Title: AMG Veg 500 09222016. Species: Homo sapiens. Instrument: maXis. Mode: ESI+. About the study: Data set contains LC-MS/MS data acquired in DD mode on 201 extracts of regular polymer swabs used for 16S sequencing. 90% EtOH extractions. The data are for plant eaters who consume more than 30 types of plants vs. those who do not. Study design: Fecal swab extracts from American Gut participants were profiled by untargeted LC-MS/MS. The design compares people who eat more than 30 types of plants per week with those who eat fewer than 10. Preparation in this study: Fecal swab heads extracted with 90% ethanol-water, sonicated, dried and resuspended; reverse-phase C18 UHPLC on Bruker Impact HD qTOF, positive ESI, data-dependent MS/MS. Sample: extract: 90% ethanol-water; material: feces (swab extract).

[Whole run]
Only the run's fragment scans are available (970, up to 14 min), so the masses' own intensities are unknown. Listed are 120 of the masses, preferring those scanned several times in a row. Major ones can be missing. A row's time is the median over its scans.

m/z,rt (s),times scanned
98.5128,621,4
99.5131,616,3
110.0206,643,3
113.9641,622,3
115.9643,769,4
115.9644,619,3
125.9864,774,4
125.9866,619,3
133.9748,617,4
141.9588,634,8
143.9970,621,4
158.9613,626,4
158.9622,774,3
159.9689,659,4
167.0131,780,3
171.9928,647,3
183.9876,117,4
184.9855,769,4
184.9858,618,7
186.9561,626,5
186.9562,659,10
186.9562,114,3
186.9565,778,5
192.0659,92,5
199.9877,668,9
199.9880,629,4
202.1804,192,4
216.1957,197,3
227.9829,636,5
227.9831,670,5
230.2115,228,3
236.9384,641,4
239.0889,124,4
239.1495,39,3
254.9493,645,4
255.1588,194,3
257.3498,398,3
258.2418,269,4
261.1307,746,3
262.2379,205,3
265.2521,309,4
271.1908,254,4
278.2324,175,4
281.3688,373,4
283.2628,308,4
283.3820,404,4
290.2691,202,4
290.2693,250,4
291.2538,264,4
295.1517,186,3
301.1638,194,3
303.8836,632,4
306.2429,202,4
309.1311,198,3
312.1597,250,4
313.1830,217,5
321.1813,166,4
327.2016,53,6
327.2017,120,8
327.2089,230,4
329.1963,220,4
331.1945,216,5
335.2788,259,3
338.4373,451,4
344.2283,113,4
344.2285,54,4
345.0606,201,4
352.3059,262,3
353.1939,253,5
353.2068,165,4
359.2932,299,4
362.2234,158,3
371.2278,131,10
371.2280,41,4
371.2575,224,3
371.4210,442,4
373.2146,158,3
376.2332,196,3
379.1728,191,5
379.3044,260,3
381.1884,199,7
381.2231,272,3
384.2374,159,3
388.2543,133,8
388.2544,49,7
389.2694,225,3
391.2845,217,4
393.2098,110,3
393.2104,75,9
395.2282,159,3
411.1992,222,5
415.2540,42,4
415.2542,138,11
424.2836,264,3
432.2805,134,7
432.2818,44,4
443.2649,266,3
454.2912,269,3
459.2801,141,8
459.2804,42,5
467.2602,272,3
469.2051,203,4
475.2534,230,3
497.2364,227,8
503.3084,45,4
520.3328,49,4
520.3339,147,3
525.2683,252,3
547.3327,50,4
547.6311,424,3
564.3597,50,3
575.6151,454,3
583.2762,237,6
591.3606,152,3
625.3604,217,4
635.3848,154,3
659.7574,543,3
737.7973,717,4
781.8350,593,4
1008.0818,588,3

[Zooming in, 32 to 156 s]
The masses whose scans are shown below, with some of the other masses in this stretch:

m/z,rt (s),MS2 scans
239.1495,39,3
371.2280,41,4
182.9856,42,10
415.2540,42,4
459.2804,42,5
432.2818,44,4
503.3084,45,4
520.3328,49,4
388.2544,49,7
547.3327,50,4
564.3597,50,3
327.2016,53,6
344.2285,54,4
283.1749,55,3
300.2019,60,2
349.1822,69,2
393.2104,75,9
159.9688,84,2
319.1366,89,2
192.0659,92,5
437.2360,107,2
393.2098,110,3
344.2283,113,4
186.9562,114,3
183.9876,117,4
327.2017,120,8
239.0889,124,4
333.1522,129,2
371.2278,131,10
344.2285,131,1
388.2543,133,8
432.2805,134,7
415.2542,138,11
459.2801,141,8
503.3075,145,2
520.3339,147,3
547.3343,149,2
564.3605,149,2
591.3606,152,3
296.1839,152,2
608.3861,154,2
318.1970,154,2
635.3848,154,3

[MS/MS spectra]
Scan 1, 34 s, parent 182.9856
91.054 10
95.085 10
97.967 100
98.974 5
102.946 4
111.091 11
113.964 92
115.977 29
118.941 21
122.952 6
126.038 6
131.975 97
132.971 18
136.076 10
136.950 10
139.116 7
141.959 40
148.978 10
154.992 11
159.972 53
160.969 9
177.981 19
Reads as inorganic or metal-containing ion. Estimated probability 0.80.

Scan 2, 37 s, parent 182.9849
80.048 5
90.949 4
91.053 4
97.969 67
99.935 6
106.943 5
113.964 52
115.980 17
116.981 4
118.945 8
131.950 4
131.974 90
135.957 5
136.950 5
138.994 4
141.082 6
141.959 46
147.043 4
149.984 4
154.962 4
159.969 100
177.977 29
Reads as inorganic or metal-containing ion. Estimated probability 0.80.

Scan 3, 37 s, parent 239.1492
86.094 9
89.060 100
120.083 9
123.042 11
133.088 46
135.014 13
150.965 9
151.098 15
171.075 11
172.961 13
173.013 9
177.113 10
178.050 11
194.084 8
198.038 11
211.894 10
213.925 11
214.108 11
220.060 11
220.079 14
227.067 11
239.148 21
Tentatively pentaethylene glycol, OCCOCCOCCOCCOCCO or a related isomer (C10H22O6, [M+H]+). Much of the strong signal is not assigned to this ion.

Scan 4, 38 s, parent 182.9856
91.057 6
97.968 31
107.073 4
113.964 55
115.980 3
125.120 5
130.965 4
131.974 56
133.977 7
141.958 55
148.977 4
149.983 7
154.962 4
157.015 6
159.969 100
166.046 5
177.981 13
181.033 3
Reads as inorganic or metal-containing ion. Estimated probability 0.80.

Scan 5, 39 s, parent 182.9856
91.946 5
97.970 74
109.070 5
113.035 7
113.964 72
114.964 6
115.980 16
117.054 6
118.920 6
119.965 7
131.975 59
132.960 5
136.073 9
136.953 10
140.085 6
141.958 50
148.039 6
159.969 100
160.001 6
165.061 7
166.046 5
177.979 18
Reads as inorganic or metal-containing ion. Estimated probability 0.80.

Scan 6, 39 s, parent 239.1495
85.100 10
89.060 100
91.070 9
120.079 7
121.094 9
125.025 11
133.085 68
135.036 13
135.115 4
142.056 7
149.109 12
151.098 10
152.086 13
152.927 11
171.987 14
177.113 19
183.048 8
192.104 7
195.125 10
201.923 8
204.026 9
[M+H]+ of C10H22O6, probably pentaethylene glycol, OCCOCCOCCOCCOCCO. A better scan would help confirm this. Estimated probability 0.70.
Assigned peaks:
- 89.060: C4H9O2+
- 133.085: C6H13O3+
- 177.113: C8H17O4+ loss of C2H6O2
Possible structures for C10H22O6 [M+H]+ (probability):
- pentaethylene glycol, OCCOCCOCCOCCOCCO: 70%
- something else: 30%

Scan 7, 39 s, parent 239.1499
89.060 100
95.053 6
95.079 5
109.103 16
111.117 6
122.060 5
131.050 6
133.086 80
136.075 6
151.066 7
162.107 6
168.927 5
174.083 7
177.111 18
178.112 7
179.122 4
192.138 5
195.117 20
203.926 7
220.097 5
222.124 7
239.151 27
Tentatively pentaethylene glycol, OCCOCCOCCOCCOCCO (C10H22O6, [M+H]+). A better scan would help confirm this. Estimated probability 0.66.
Assigned peaks:
- 89.060: C4H9O2+
- 111.117: C8H15+
- 133.086: C6H13O3+
- 177.111: C8H17O4+ loss of C2H6O2
- 239.151: C10H23O6+ (precursor)
Possible structures for C10H22O6 [M+H]+ (probability):
- pentaethylene glycol, OCCOCCOCCOCCOCCO: 66%
- something else: 34%

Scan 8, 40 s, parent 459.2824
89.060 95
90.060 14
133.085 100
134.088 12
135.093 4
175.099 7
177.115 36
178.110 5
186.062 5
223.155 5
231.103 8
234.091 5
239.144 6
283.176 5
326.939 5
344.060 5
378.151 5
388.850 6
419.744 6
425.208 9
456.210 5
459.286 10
[M+H]+ of C20H42O11, probably decaethylene glycol, OCCOCCOCCOCCOCCOCCOCCOCCOCCOCCO. A better scan would help confirm this. Estimated probability 0.73.
Assigned peaks:
- 89.060: C4H9O2+
- 133.085: C6H13O3+
- 239.144: C17H19O+
- 283.176: C12H27O7+
Possible structures for C20H42O11 [M+H]+ (probability):
- decaethylene glycol, OCCOCCOCCOCCOCCOCCOCCOCCOCCOCCO: 73%
- something else: 27%

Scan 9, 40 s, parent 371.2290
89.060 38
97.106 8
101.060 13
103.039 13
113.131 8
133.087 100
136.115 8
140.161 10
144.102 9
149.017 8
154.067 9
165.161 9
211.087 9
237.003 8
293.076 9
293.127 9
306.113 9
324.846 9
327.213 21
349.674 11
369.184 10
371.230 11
Best ion formula, uncertain: C16H35O9+. A better scan would help confirm this. Estimated probability 0.86.
Assigned peaks:
- 89.060: C4H9O2+
- 101.060: C5H9O2+
- 103.039: C4H7O3+
- 133.087: C6H13O3+
- 371.230: C16H35O9+ (precursor)

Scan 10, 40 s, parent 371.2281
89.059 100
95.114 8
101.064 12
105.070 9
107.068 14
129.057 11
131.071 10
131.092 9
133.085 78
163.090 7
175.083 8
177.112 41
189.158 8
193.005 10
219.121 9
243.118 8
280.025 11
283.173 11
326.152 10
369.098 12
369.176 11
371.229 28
Best ion formula, uncertain: C16H35O9+. Estimated probability 0.83.
Assigned peaks:
- 89.059: C4H9O2+
- 105.070: C8H9+
- 133.085: C6H13O3+
- 177.112: C8H17O4+
- 283.173: C12H27O7+ loss of C4H8O2
- 371.229: C16H35O9+ (precursor)

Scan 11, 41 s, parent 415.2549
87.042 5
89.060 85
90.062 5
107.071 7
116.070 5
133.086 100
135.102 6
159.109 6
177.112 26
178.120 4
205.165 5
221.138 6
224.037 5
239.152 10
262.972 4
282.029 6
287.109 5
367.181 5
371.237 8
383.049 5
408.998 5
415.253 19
[M+H]+ of C18H38O10, probably Nonaethylene glycol, OCCOCCOCCOCCOCCOCCOCCOCCOCCO. A better scan would help confirm this. Estimated probability 0.77.
Assigned peaks:
- 89.060: C4H9O2+
- 133.086: C6H13O3+
- 177.112: C8H17O4+
- 221.138: C10H21O5+
- 415.253: C18H39O10+ (precursor)
Possible structures for C18H38O10 [M+H]+ (probability):
- Nonaethylene glycol, OCCOCCOCCOCCOCCOCCOCCOCCOCCO: 77%
- OCCOCCOCCOCC(COCCO)COCCOCCOCCO: 4%
- something else: 19%

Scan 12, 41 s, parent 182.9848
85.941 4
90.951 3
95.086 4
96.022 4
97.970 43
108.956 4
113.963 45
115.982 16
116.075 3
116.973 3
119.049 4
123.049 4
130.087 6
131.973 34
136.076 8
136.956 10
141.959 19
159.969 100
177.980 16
Reads as inorganic or metal-containing ion. Estimated probability 0.80.

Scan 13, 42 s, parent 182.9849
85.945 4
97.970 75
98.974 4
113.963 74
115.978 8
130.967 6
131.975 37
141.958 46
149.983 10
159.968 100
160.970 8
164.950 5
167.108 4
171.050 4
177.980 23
Reads as inorganic or metal-containing ion. Estimated probability 0.80.

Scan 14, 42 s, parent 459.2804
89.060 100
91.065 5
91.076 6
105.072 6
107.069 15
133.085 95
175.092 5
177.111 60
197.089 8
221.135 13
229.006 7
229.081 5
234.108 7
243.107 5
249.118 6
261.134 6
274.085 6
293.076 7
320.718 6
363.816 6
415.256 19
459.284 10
[M+H]+ of C20H42O11, probably decaethylene glycol, OCCOCCOCCOCCOCCOCCOCCOCCOCCOCCO. Estimated probability 0.79. Class: Organooxygen compounds.
Assigned peaks:
- 89.060: C4H9O2+
- 91.076: C4H11O2+
- 107.069: C4H11O3+
- 133.085: C6H13O3+
- 177.111: C8H17O4+
- 243.107: C8H19O8+
- 459.284: C20H43O11+ (precursor)
Possible structures for C20H42O11 [M+H]+ (probability):
- decaethylene glycol, OCCOCCOCCOCCOCCOCCOCCOCCOCCOCCO: 79%
- something else: 21%

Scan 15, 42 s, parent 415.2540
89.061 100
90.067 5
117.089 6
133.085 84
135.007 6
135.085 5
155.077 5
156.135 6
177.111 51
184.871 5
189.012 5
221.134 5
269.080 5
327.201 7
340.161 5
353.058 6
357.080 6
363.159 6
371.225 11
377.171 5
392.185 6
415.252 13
Ion formula C18H39O10+; adduct and structure open. Estimated probability 0.98. Class: Organooxygen compounds. A better scan would help confirm this.
Assigned peaks:
- 133.085: C6H13O3+
- 177.111: C8H17O4+
- 327.201: C14H31O8+ loss of C4H8O2
- 371.225: C16H35O9+ loss of C2H4O
- 415.252: C18H39O10+ (precursor)

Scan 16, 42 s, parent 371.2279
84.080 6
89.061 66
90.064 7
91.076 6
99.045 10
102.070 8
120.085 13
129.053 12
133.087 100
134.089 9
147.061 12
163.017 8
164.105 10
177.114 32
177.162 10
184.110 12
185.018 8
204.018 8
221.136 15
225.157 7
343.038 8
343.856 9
Ion formula C16H35O9+; adduct and structure open. A better scan would help confirm this.

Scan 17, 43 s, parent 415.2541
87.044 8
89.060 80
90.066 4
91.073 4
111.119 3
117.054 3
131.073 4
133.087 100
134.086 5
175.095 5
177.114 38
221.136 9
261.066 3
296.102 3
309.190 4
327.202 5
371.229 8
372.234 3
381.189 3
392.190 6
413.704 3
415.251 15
Ion formula C18H39O10+; adduct and structure open. A better scan would help confirm this.

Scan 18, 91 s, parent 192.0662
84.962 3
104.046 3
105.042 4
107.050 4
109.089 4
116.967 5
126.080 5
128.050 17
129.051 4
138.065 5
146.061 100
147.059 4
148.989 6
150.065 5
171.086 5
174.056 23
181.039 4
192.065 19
Likely formula C10H9NO3 ([M+H]+, ion C10H10NO3+). Estimated probability 0.82. Class: Indoles and derivatives. A better scan would help confirm this.
Assigned peaks:
- 128.050: C9H6N+ loss of CH2O2 + H2O
- 146.061: C9H8NO+ loss of CH2O2
- 192.065: C10H10NO3+ (precursor)

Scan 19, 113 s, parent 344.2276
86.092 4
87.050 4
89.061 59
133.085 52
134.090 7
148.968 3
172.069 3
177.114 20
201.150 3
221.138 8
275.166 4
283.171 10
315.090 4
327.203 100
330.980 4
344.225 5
Best ion formula, uncertain: C14H34NO8+. A better scan would help confirm this.

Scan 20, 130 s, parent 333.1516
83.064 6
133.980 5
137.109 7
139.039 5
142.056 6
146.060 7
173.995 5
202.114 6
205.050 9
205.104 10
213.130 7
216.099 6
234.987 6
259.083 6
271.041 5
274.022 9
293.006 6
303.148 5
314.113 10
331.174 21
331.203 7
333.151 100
By mass alone: 139.039 C7H7O3+.

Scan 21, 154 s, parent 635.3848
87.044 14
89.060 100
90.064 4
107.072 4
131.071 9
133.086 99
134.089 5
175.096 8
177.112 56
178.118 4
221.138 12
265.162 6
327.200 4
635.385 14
[M+H]+ of C28H58O15, probably HO-PEG14-OH, OCCOCCOCCOCCOCCOCCOCCOCCOCCOCCOCCOCCOCCOCCO. Estimated probability 0.81.
Assigned peaks:
- 87.044: C4H7O2+
- 89.060: C4H9O2+
- 133.086: C6H13O3+
- 175.096: C8H15O4+
- 177.112: C8H17O4+
- 221.138: C10H21O5+
- 327.200: C14H31O8+
- 635.385: C28H59O15+ (precursor)
Possible structures for C28H58O15 [M+H]+ (probability):
- HO-PEG14-OH, OCCOCCOCCOCCOCCOCCOCCOCCOCCOCCOCCOCCOCCOCCO: 81%
- something else: 19%

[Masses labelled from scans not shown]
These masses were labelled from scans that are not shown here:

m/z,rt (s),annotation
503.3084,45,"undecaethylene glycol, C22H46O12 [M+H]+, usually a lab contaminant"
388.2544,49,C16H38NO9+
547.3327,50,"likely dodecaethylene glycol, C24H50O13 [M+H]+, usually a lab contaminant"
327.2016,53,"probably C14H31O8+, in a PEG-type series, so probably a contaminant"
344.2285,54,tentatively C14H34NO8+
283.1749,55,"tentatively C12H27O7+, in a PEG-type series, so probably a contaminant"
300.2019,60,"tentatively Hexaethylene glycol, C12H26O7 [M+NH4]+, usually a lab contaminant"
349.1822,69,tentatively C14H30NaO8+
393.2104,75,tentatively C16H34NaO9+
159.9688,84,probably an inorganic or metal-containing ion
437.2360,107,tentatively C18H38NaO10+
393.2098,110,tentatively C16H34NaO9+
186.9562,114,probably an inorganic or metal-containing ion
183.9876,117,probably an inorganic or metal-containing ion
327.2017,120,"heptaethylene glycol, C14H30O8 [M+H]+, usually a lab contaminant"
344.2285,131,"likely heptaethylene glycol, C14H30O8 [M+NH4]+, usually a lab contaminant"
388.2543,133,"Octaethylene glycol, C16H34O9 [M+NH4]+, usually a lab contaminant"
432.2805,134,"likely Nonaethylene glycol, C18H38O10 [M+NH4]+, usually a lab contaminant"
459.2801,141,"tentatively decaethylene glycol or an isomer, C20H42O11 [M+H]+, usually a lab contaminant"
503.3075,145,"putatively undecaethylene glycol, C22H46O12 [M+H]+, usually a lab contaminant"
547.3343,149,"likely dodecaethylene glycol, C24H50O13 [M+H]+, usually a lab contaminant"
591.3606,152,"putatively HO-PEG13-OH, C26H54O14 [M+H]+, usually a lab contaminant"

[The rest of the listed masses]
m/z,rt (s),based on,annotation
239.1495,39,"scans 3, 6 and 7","likely pentaethylene glycol, C10H22O6 [M+H]+, usually a lab contaminant"
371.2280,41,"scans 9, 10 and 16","tentatively C16H35O9+, in a PEG-type series, so probably a contaminant"
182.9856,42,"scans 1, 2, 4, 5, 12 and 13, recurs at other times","probably an inorganic or metal-containing ion (perhaps background, or a peak's tail)"
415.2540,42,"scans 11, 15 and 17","likely Nonaethylene glycol, C18H38O10 [M+H]+, usually a lab contaminant"
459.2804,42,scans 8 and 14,"likely decaethylene glycol, C20H42O11 [M+H]+, usually a lab contaminant"
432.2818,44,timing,"probably [M+NH4]+ of the molecule that gives 415.2540 (likely Nonaethylene glycol), usually a lab contaminant"
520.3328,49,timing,"probably [M+NH4]+ of the molecule that gives 503.3084 (undecaethylene glycol), usually a lab contaminant"
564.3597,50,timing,"probably [M+NH4]+ of the molecule that gives 547.3327 (likely dodecaethylene glycol), usually a lab contaminant"
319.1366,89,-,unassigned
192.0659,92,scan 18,probably C10H9NO3 [M+H]+
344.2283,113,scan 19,tentatively C14H34NO8+
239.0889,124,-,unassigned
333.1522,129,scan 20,unassigned
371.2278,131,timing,"probably [M+H]+ of the molecule that gives 388.2543 (Octaethylene glycol), usually a lab contaminant"
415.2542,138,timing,"probably [M+H]+ of the molecule that gives 432.2805 (likely Nonaethylene glycol), usually a lab contaminant"
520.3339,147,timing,"probably [M+NH4]+ of the molecule that gives 503.3075 (putatively undecaethylene glycol), usually a lab contaminant"
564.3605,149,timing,"probably [M+NH4]+ of the molecule that gives 547.3343 (likely dodecaethylene glycol), usually a lab contaminant"
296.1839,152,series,"likely a PEG-type polymer or detergent, one of a series with steps of C2H4O"
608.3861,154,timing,"probably [M+NH4]+ of the molecule that gives 591.3606 (putatively HO-PEG13-OH), usually a lab contaminant"
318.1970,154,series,"likely a PEG-type polymer or detergent, one of a series with steps of C2H4O"
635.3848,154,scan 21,"likely HO-PEG14-OH, C28H58O15 [M+H]+, usually a lab contaminant"

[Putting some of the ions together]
- At 42 s, 2 masses probably come from one molecule, likely Nonaethylene glycol (C18H38O10), usually a lab contaminant: 415.2540 [M+H]+ and 432.2818 [M+NH4]+.
- At 45 s, 2 masses probably come from one molecule, undecaethylene glycol (C22H46O12), usually a lab contaminant: 503.3084 [M+H]+ and 520.3328 [M+NH4]+.
- At 50 s, 2 masses probably come from one molecule, likely dodecaethylene glycol (C24H50O13), usually a lab contaminant: 547.3327 [M+H]+ and 564.3597 [M+NH4]+.
- At 133 s, 2 masses probably come from one molecule, Octaethylene glycol (C16H34O9), usually a lab contaminant: 388.2543 [M+NH4]+ and 371.2278 [M+H]+.
- At 134 s, 2 masses probably come from one molecule, likely Nonaethylene glycol (C18H38O10), usually a lab contaminant: 432.2805 [M+NH4]+ and 415.2542 [M+H]+.
- At 145 s, 2 masses probably come from one molecule, putatively undecaethylene glycol (C22H46O12), usually a lab contaminant: 503.3075 [M+H]+ and 520.3339 [M+NH4]+.
- At 149 s, 2 masses probably come from one molecule, likely dodecaethylene glycol (C24H50O13), usually a lab contaminant: 547.3343 [M+H]+ and 564.3605 [M+NH4]+.
- At 152 s, 2 masses probably come from one molecule, putatively HO-PEG13-OH (C26H54O14), usually a lab contaminant: 591.3606 [M+H]+ and 608.3861 [M+NH4]+.